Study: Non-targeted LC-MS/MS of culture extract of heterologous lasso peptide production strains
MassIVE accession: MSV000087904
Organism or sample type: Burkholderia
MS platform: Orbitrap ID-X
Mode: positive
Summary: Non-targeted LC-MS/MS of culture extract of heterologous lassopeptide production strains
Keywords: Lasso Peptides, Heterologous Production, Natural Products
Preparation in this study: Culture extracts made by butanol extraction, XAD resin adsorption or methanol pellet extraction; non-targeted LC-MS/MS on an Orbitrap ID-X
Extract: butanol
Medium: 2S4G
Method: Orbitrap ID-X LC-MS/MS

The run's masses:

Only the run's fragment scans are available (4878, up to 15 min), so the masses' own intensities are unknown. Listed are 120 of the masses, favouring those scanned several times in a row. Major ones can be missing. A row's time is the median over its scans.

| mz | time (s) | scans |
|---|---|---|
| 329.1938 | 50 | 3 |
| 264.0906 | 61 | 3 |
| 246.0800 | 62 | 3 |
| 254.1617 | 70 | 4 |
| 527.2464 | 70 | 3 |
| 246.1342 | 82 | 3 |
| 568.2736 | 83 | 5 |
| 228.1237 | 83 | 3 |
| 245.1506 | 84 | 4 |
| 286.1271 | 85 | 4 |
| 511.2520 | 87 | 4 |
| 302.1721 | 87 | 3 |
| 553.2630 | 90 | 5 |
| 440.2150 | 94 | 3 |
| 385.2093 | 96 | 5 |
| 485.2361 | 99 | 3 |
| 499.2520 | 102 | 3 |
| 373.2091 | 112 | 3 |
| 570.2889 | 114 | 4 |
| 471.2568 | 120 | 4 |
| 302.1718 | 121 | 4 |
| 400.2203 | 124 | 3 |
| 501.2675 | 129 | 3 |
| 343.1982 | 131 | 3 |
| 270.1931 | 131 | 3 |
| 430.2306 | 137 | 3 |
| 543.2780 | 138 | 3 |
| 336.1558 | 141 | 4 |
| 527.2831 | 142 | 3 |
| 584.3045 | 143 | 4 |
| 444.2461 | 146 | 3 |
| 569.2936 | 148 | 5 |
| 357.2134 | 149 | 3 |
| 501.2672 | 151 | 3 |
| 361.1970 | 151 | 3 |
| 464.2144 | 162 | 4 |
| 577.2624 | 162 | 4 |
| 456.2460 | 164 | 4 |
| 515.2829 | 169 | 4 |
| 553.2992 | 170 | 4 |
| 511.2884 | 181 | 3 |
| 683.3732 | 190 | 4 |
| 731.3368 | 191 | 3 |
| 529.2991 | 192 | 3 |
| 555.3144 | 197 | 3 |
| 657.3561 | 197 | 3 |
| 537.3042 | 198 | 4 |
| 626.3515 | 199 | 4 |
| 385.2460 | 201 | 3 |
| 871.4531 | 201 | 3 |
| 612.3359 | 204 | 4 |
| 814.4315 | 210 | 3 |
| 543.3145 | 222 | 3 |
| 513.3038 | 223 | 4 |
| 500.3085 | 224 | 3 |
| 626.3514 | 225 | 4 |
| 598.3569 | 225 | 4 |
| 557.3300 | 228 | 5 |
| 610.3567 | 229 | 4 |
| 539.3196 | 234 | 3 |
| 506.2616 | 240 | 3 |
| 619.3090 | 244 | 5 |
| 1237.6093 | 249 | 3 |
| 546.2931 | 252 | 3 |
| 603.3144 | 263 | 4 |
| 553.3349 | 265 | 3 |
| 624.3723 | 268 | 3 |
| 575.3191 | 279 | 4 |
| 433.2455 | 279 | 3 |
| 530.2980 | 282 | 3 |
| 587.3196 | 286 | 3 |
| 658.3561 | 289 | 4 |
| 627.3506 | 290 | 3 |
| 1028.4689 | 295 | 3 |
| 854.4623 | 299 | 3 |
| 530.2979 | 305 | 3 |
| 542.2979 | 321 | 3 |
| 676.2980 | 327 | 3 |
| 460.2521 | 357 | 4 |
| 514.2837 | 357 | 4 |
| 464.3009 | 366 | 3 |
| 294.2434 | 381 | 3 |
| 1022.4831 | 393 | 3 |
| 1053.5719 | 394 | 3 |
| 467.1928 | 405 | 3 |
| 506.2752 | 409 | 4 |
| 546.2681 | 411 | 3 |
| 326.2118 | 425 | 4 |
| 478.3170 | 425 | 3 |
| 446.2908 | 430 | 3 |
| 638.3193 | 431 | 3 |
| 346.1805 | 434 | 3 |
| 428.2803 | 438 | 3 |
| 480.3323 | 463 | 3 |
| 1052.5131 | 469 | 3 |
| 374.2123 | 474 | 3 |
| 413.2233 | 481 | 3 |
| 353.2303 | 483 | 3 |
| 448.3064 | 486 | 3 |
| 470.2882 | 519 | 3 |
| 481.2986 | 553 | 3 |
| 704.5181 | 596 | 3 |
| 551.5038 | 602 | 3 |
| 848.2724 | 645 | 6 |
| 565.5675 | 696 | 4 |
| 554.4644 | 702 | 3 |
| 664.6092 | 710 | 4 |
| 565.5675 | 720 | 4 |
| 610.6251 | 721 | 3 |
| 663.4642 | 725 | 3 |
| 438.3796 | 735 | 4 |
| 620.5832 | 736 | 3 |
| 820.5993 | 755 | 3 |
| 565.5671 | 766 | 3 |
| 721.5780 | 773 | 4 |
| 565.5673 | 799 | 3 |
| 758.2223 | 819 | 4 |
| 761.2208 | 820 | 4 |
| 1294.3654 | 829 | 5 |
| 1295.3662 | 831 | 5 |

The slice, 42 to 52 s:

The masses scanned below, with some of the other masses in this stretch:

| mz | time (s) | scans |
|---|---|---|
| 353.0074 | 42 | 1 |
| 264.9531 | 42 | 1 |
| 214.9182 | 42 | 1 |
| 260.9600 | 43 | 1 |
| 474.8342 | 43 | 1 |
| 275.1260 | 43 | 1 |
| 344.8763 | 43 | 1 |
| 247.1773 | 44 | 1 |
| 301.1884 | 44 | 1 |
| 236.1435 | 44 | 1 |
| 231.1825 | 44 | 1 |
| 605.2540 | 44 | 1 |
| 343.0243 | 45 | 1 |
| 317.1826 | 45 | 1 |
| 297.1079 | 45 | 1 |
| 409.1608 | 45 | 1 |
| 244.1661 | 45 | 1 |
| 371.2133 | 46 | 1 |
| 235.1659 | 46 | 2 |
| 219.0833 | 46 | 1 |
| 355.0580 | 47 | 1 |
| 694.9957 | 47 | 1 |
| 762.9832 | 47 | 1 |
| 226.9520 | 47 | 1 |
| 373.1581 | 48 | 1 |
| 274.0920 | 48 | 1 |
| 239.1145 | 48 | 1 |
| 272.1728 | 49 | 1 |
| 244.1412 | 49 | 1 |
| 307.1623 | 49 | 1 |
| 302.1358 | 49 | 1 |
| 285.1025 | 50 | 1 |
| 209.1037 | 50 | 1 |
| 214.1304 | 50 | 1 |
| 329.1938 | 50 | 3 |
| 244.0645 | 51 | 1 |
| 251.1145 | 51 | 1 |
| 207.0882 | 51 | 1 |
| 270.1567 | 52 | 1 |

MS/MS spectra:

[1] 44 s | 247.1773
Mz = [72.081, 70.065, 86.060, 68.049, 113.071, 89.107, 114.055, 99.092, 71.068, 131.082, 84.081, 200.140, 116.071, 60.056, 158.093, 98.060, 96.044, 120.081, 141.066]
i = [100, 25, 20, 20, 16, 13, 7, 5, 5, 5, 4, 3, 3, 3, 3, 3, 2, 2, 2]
Ion C10H23N4O3+, likely [M+H]+ of C10H22N4O3; structure open. Confidence 0.86. Likely class: Carboxylic acids and derivatives.
Assigned peaks:
  68.049 = C4H6N+ (loss of C6H17N3O3)
  70.065 = C4H8N+ (loss of C6H15N3O3)
  72.081 = C4H10N+ (loss of C6H13N3O3)
  84.081 = C5H10N+ (loss of C5H13N3O3)
  86.060 = C4H8NO+ (loss of C6H15N3O2)
  89.107 = C4H13N2+ (loss of C6H10N2O3)
  99.092 = C5H11N2+ (loss of C5H12N2O3)
  113.071 = C5H9N2O+ (loss of C5H14N2O2)
  114.055 = C5H8NO2+ (loss of C5H15N3O)
  131.082 = C5H11N2O2+ (loss of C5H12N2O)

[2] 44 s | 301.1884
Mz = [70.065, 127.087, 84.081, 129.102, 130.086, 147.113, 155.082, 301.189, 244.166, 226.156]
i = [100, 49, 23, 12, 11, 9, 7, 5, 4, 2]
Tentatively glycylprolyllysine, NCCCCC(NC(=O)C1CCCN1C(=O)CN)C(=O)O or a related isomer (C13H24N4O4, [M+H]+). Confidence 0.53. Likely class: Polypeptides.
Assigned peaks:
  70.065 = C4H8N+
  84.081 = C5H10N+
  127.087 = C6H11N2O+ (loss of C7H14N2O3)
  129.102 = C6H13N2O+ (loss of C7H12N2O3)
  130.086 = C6H12NO2+ (loss of C7H13N3O2)
  147.113 = C6H15N2O2+ (loss of C7H10N2O2)
  155.082 = C7H11N2O2+ (loss of C6H14N2O2)
  244.166 = C11H22N3O3+ (loss of C2H3NO)
  301.189 = C13H25N4O4+ (precursor)

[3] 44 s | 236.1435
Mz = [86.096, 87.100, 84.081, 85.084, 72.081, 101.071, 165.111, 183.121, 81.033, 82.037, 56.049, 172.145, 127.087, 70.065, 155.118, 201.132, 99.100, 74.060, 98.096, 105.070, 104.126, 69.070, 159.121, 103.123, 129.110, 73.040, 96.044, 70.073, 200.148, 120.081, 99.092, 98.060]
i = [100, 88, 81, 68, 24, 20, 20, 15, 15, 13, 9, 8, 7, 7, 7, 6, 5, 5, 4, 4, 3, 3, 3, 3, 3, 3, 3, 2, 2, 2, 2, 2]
Low-mass fragments fit 101.071 C4H9N2O+, 86.096 C5H12N+, 84.081 C5H10N+, 74.060 C3H8NO+, 72.081 C4H10N+, 70.065 C4H8N+, 56.049 C3H6N+.

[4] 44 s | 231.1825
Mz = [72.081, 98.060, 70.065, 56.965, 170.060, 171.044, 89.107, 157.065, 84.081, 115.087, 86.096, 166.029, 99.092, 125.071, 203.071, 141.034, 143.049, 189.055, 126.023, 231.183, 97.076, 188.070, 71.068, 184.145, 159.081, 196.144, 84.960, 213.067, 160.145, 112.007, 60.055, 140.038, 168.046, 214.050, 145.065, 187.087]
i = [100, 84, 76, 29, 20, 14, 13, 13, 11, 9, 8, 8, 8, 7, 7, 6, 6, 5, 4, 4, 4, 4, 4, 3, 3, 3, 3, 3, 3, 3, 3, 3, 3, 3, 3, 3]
Low-mass fragments fit 115.087 C5H11N2O+, 99.092 C5H11N2+, 98.060 C5H8NO+, 89.107 C4H13N2+, 86.096 C5H12N+, 84.081 C5H10N+, 72.081 C4H10N+, 70.065 C4H8N+. Formula candidates: C10H23N4O2+, score 0.36.

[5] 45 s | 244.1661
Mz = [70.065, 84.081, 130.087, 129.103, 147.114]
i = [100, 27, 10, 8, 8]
Tentatively Lysylproline, NCCCCC(N)C(=O)N1CCCC1C(=O)O or a related isomer (C11H21N3O3, [M+H]+). Confidence 0.50. Likely class: Carboxylic acids and derivatives.
Ranked candidates for C11H21N3O3 [M+H]+:
  Lysylproline, NCCCCC(N)C(=O)N1CCCC1C(=O)O, p=8%
  prolyllysine, NCCCCC(NC(=O)C1CCCN1)C(=O)O, p=8%
  other, p=84%
Assigned peaks:
  70.065 = C4H8N+ (loss of C7H14N2O3)
  84.081 = C5H10N+ (loss of C6H12N2O3)
  129.103 = C6H13N2O+ (loss of C5H9NO2)
  130.087 = C6H12NO2+ (loss of C5H10N2O)

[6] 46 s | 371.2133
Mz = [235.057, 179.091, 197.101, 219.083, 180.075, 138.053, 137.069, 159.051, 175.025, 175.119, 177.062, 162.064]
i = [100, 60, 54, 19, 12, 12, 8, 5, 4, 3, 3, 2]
The ion is C12H28N8NaO4+. Confidence 1.00. Likely class: Carboxylic acids and derivatives.
Assigned peaks:
  137.069 = C5H10N2NaO+
  159.051 = C4H7N4O3+
  179.091 = C6H12N4NaO+ (loss of C6H16N4O3)
  180.075 = C6H11N3NaO2+ (loss of C6H17N5O2)
  197.101 = C6H14N4NaO2+ (loss of C6H14N4O2)

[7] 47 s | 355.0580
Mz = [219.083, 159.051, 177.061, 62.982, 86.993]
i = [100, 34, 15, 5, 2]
Formula candidates: C12H16N2NaO7S+, score 0.42.

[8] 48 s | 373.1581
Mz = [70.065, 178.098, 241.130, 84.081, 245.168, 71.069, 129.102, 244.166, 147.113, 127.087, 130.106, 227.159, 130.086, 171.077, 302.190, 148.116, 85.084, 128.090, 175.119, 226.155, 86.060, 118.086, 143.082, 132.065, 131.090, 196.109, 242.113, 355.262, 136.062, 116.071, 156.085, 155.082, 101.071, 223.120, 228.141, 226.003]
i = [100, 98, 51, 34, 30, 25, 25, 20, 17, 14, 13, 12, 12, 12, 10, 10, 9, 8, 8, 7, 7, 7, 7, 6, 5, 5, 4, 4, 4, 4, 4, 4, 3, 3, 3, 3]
Low-mass fragments fit 171.077 C7H11N2O3+, 147.113 C6H15N2O2+, 143.082 C6H11N2O2+, 132.065 C5H10NO3+, 130.086 C6H12NO2+, 129.102 C6H13N2O+, 127.087 C6H11N2O+, 118.086 C5H12NO2+, 86.060 C4H8NO+, 84.081 C5H10N+, 70.065 C4H8N+.

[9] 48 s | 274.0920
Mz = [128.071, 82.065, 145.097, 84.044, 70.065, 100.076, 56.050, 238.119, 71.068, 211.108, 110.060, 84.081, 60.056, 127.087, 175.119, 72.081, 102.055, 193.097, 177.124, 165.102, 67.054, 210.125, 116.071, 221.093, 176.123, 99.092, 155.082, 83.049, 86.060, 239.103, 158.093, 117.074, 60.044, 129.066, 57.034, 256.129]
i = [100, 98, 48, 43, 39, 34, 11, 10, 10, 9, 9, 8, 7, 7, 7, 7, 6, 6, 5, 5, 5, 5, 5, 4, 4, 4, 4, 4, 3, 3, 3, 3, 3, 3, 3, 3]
Best ion formula, uncertain: C11H16NO7+. Confidence 0.57.
Assigned peaks:
  56.050 = C3H6N+
  67.054 = C5H7+
  70.065 = C4H8N+
  72.081 = C4H10N+
  82.065 = C5H8N+ (loss of C6H8O7)
  84.044 = C4H6NO+ (loss of C7H10O6)
  84.081 = C5H10N+ (loss of C6H6O7)
  100.076 = C5H10NO+ (loss of C6H6O6)
  102.055 = C4H8NO2+ (loss of C7H8O5)
  110.060 = C6H8NO+ (loss of C5H8O6)
  116.071 = C5H10NO2+ (loss of C6H6O5)
  128.071 = C6H10NO2+ (loss of C5H6O5)

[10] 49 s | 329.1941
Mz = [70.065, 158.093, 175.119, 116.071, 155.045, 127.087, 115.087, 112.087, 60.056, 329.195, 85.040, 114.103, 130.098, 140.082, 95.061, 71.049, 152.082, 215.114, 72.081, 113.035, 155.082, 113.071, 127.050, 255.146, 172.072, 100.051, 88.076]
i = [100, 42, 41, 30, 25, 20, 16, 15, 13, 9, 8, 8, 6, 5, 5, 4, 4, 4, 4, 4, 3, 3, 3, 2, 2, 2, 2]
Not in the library, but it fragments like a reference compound (CCC(C)C(N)C(=O)N1CCCC1C(=O)NC(CCCN=C(N)N)C(=O)O) offset by -56.0626 = -C4H8. Formula C13H24N6O4, [M+H]+. Treat the relationship as a lead only.
Assigned peaks:
  70.065 = C4H8N+
  72.081 = C4H10N+
  85.040 = C3H5N2O+
  112.087 = C5H10N3+
  113.035 = C4H5N2O2+
  113.071 = C5H9N2O+
  114.103 = C5H12N3+
  115.087 = C5H11N2O+
  116.071 = C5H10NO2+
  127.087 = C6H11N2O+
  130.098 = C5H12N3O+ (loss of C8H13N3O3)
  140.082 = C6H10N3O+ (loss of C7H15N3O3)
  155.045 = C6H7N2O3+ (loss of C7H18N4O)
  155.082 = C7H11N2O2+ (loss of C6H14N4O2)
  158.093 = C6H12N3O2+ (loss of C7H13N3O2)
  175.119 = C6H15N4O2+ (loss of C7H10N2O2)
  255.146 = C11H19N4O3+ (loss of C2H6N2O)
  329.195 = C13H25N6O4+ (precursor)

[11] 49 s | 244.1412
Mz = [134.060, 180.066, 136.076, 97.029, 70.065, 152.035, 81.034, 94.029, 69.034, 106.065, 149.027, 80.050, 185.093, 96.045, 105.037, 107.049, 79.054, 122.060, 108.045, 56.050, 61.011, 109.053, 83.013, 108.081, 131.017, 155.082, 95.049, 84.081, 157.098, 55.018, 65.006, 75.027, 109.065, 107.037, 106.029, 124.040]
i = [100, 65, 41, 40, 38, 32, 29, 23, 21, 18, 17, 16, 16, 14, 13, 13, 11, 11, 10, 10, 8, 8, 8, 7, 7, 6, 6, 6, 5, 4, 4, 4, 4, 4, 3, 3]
Low-mass fragments fit 157.098 C7H13N2O2+, 155.082 C7H11N2O2+, 136.076 C8H10NO+, 122.060 C7H8NO+, 108.081 C7H10N+, 108.045 C6H6NO+, 107.049 C7H7O+, 106.065 C7H8N+, 96.045 C5H6NO+, 95.049 C6H7O+, 94.029 C5H4NO+, 84.081 C5H10N+, 81.034 C5H5O+, 80.050 C5H6N+, 79.054 C6H7+, 70.065 C4H8N+, 69.034 C4H5O+, 56.050 C3H6N+.

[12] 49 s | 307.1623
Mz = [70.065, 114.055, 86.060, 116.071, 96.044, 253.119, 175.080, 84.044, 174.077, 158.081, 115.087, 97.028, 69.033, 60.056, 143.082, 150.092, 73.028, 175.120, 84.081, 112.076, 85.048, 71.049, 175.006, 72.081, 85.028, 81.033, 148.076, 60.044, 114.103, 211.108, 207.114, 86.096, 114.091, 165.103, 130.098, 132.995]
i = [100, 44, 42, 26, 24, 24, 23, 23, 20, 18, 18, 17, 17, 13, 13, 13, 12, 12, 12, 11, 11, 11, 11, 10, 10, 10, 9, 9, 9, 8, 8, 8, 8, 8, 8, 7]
Best ion formula, uncertain: C11H23N4O6+. This scan alone may not settle the call. Confidence 0.76.
Assigned peaks:
  60.044 = C2H6NO+
  69.033 = C4H5O+
  70.065 = C4H8N+
  71.049 = C4H7O+
  72.081 = C4H10N+
  73.028 = C3H5O2+
  81.033 = C5H5O+
  84.044 = C4H6NO+
  84.081 = C5H10N+
  85.028 = C4H5O2+
  86.060 = C4H8NO+
  86.096 = C5H12N+
  96.044 = C5H6NO+
  97.028 = C5H5O2+
  112.076 = C6H10NO+ (loss of C5H13N3O5)
  114.055 = C5H8NO2+ (loss of C6H15N3O4)
  114.091 = C6H12NO+ (loss of C5H11N3O5)
  114.103 = C5H12N3+ (loss of C6H11NO6)
  115.087 = C5H11N2O+ (loss of C6H12N2O5)
  116.071 = C5H10NO2+ (loss of C6H13N3O4)
  130.098 = C5H12N3O+ (loss of C6H11NO5)
  143.082 = C6H11N2O2+ (loss of C5H12N2O4)
  148.076 = C9H10NO+
  150.092 = C9H12NO+
  158.081 = C7H12NO3+ (loss of C4H11N3O3)
  165.103 = C9H13N2O+
  174.077 = C7H12NO4+ (loss of C4H11N3O2)
  175.120 = C6H15N4O2+ (loss of C5H8O4)
  211.108 = C10H15N2O3+

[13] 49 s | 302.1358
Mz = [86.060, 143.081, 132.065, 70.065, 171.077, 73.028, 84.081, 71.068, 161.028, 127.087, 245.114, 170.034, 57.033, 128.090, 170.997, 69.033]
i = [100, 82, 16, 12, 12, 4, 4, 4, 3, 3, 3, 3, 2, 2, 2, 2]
Ion C12H20N3O6+, likely [M+H]+ of C12H19N3O6; structure open. This scan alone may not settle the call. Confidence 0.80.
Ranked candidates for C12H19N3O6 [M+H]+:
  Glypromate, NCC(=O)N1CCCC1C(=O)NC(CCC(=O)O)C(=O)O, p=29%
  Pro-Gly-Glu, O=C(O)CCC(NC(=O)CNC(=O)C1CCCN1)C(=O)O, p=6%
  NCC(=O)N1CC(O)CC1C(=O)N1CC(O)CC1C(=O)O, p=3%
  other, p=62%
Assigned peaks:
  70.065 = C4H8N+
  73.028 = C3H5O2+
  84.081 = C5H10N+
  86.060 = C4H8NO+
  132.065 = C5H10NO3+ (loss of C7H10N2O3)
  143.081 = C6H11N2O2+ (loss of C6H9NO4)
  171.077 = C7H11N2O3+ (loss of C5H9NO3)

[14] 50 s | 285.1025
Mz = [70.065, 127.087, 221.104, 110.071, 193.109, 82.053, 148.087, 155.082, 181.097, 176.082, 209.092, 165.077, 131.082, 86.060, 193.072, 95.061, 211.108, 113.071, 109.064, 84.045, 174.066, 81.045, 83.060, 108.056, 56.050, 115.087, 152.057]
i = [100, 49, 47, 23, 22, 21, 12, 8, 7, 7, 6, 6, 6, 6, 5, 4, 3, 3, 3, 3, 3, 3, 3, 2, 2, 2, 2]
Low-mass fragments fit 155.082 C7H11N2O2+, 148.087 C8H10N3+, 131.082 C5H11N2O2+, 127.087 C6H11N2O+, 110.071 C5H8N3+, 86.060 C4H8NO+, 70.065 C4H8N+. Formula candidates: C11H17N4O3S+, score 0.25.

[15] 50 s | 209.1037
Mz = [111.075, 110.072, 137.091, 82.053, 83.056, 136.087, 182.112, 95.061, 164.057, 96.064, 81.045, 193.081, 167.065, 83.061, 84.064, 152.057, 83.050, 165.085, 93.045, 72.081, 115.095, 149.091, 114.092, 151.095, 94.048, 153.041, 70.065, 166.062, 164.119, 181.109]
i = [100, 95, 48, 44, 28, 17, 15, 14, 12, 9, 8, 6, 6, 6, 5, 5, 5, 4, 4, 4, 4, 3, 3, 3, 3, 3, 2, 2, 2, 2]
Best ion formula, uncertain: C9H13N4O2+. Much of the strong signal is not assigned to this ion.

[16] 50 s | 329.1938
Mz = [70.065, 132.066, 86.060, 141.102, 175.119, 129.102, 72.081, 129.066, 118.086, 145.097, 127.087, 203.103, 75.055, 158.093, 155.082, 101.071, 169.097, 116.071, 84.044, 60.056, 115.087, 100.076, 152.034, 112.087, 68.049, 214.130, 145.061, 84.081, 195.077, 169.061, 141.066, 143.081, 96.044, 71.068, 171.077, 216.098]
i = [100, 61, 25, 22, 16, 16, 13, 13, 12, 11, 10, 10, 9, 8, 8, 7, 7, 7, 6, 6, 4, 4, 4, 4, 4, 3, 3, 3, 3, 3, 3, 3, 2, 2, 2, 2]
Ion C13H25N6O4+, likely [M+H]+ of C13H24N6O4; structure open. Confidence 0.79.
Ranked candidates for C13H24N6O4 [M+H]+:
  H-Gly-Pro-Arg-OH, NCC(=O)N1CCCC1C(=O)NC(CCCN=C(N)N)C(=O)O, p=21%
  prolylglycylarginine, NC(N)=NCCCC(NC(=O)CNC(=O)C1CCCN1)C(=O)O, p=12%
  Arg-Pro-Gly, NC(N)=NCCCC(N)C(=O)N1CCCC1C(=O)NCC(=O)O, p=4%
  other, p=63%
Assigned peaks:
  70.065 = C4H8N+
  72.081 = C4H10N+
  75.055 = C2H7N2O+
  84.044 = C4H6NO+
  86.060 = C4H8NO+
  101.071 = C4H9N2O+
  115.087 = C5H11N2O+
  116.071 = C5H10NO2+
  118.086 = C5H12NO2+
  127.087 = C6H11N2O+
  129.066 = C5H9N2O2+
  129.102 = C6H13N2O+
  132.066 = C5H10NO3+ (loss of C8H15N5O)
  141.102 = C7H13N2O+ (loss of C6H12N4O3)
  145.097 = C6H13N2O2+ (loss of C7H12N4O2)
  155.082 = C7H11N2O2+ (loss of C6H14N4O2)
  158.093 = C6H12N3O2+ (loss of C7H13N3O2)
  169.097 = C8H13N2O2+ (loss of C5H12N4O2)
  175.119 = C6H15N4O2+ (loss of C7H10N2O2)
  203.103 = C8H15N2O4+ (loss of C5H10N4)

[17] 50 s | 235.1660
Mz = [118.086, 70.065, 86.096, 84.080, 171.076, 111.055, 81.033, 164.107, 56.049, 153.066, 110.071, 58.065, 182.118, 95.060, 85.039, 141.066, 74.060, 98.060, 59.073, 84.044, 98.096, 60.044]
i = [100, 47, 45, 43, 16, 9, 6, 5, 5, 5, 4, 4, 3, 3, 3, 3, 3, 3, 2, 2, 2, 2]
The ion is C10H23N2O4+. Confidence 0.92.
Assigned peaks:
  56.049 = C3H6N+ (loss of C7H17NO4)
  70.065 = C4H8N+ (loss of C6H15NO4)
  81.033 = C5H5O+
  84.080 = C5H10N+ (loss of C5H13NO4)
  86.096 = C5H12N+ (loss of C5H11NO4)
  111.055 = C5H7N2O+
  118.086 = C5H12NO2+ (loss of C5H11NO2)
  164.107 = C10H14NO+

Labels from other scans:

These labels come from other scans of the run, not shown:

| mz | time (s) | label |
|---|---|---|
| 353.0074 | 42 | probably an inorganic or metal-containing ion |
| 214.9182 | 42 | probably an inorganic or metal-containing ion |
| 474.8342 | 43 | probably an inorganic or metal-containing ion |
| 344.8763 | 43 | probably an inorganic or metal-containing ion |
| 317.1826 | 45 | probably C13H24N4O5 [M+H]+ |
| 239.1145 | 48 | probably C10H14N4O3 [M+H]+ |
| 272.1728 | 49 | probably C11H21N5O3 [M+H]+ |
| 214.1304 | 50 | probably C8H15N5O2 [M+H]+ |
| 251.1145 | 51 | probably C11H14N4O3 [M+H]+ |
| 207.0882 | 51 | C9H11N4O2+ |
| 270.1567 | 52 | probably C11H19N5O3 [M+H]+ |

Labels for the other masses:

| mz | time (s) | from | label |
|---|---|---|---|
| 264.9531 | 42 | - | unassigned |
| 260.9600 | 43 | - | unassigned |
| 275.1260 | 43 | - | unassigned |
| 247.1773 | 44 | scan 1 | probably C10H22N4O3 [M+H]+ |
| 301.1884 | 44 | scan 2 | tentatively glycylprolyllysine or an isomer, C13H24N4O4 [M+H]+ |
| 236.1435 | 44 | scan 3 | unassigned |
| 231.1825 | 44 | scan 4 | unassigned |
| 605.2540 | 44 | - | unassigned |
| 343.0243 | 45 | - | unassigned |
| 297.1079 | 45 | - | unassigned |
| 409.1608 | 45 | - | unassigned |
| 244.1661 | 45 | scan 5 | tentatively Lysylproline or an isomer, C11H21N3O3 [M+H]+ |
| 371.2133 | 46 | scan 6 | C12H28N8NaO4+ |
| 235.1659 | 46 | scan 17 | C10H23N2O4+ |
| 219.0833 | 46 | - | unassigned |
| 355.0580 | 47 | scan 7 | unassigned |
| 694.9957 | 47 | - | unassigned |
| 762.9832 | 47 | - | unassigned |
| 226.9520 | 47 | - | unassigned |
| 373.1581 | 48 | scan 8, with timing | probably [M+2Na-H]+ of the molecule that gives 329.1938 (C13H24N6O4) |
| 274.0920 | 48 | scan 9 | tentatively C11H16NO7+ |
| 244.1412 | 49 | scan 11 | unassigned |
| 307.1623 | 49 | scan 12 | tentatively C11H23N4O6+ |
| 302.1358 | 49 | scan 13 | probably C12H19N3O6 [M+H]+ |
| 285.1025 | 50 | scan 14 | unassigned |
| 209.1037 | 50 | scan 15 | tentatively C9H13N4O2+ (the spectrum may be mixed) |
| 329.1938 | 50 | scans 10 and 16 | probably C13H24N6O4 [M+H]+ |
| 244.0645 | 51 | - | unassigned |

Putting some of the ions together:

- At 50 s, 2 masses probably come from one molecule, C13H24N6O4: 329.1938 [M+H]+ and 373.1581 [M+2Na-H]+.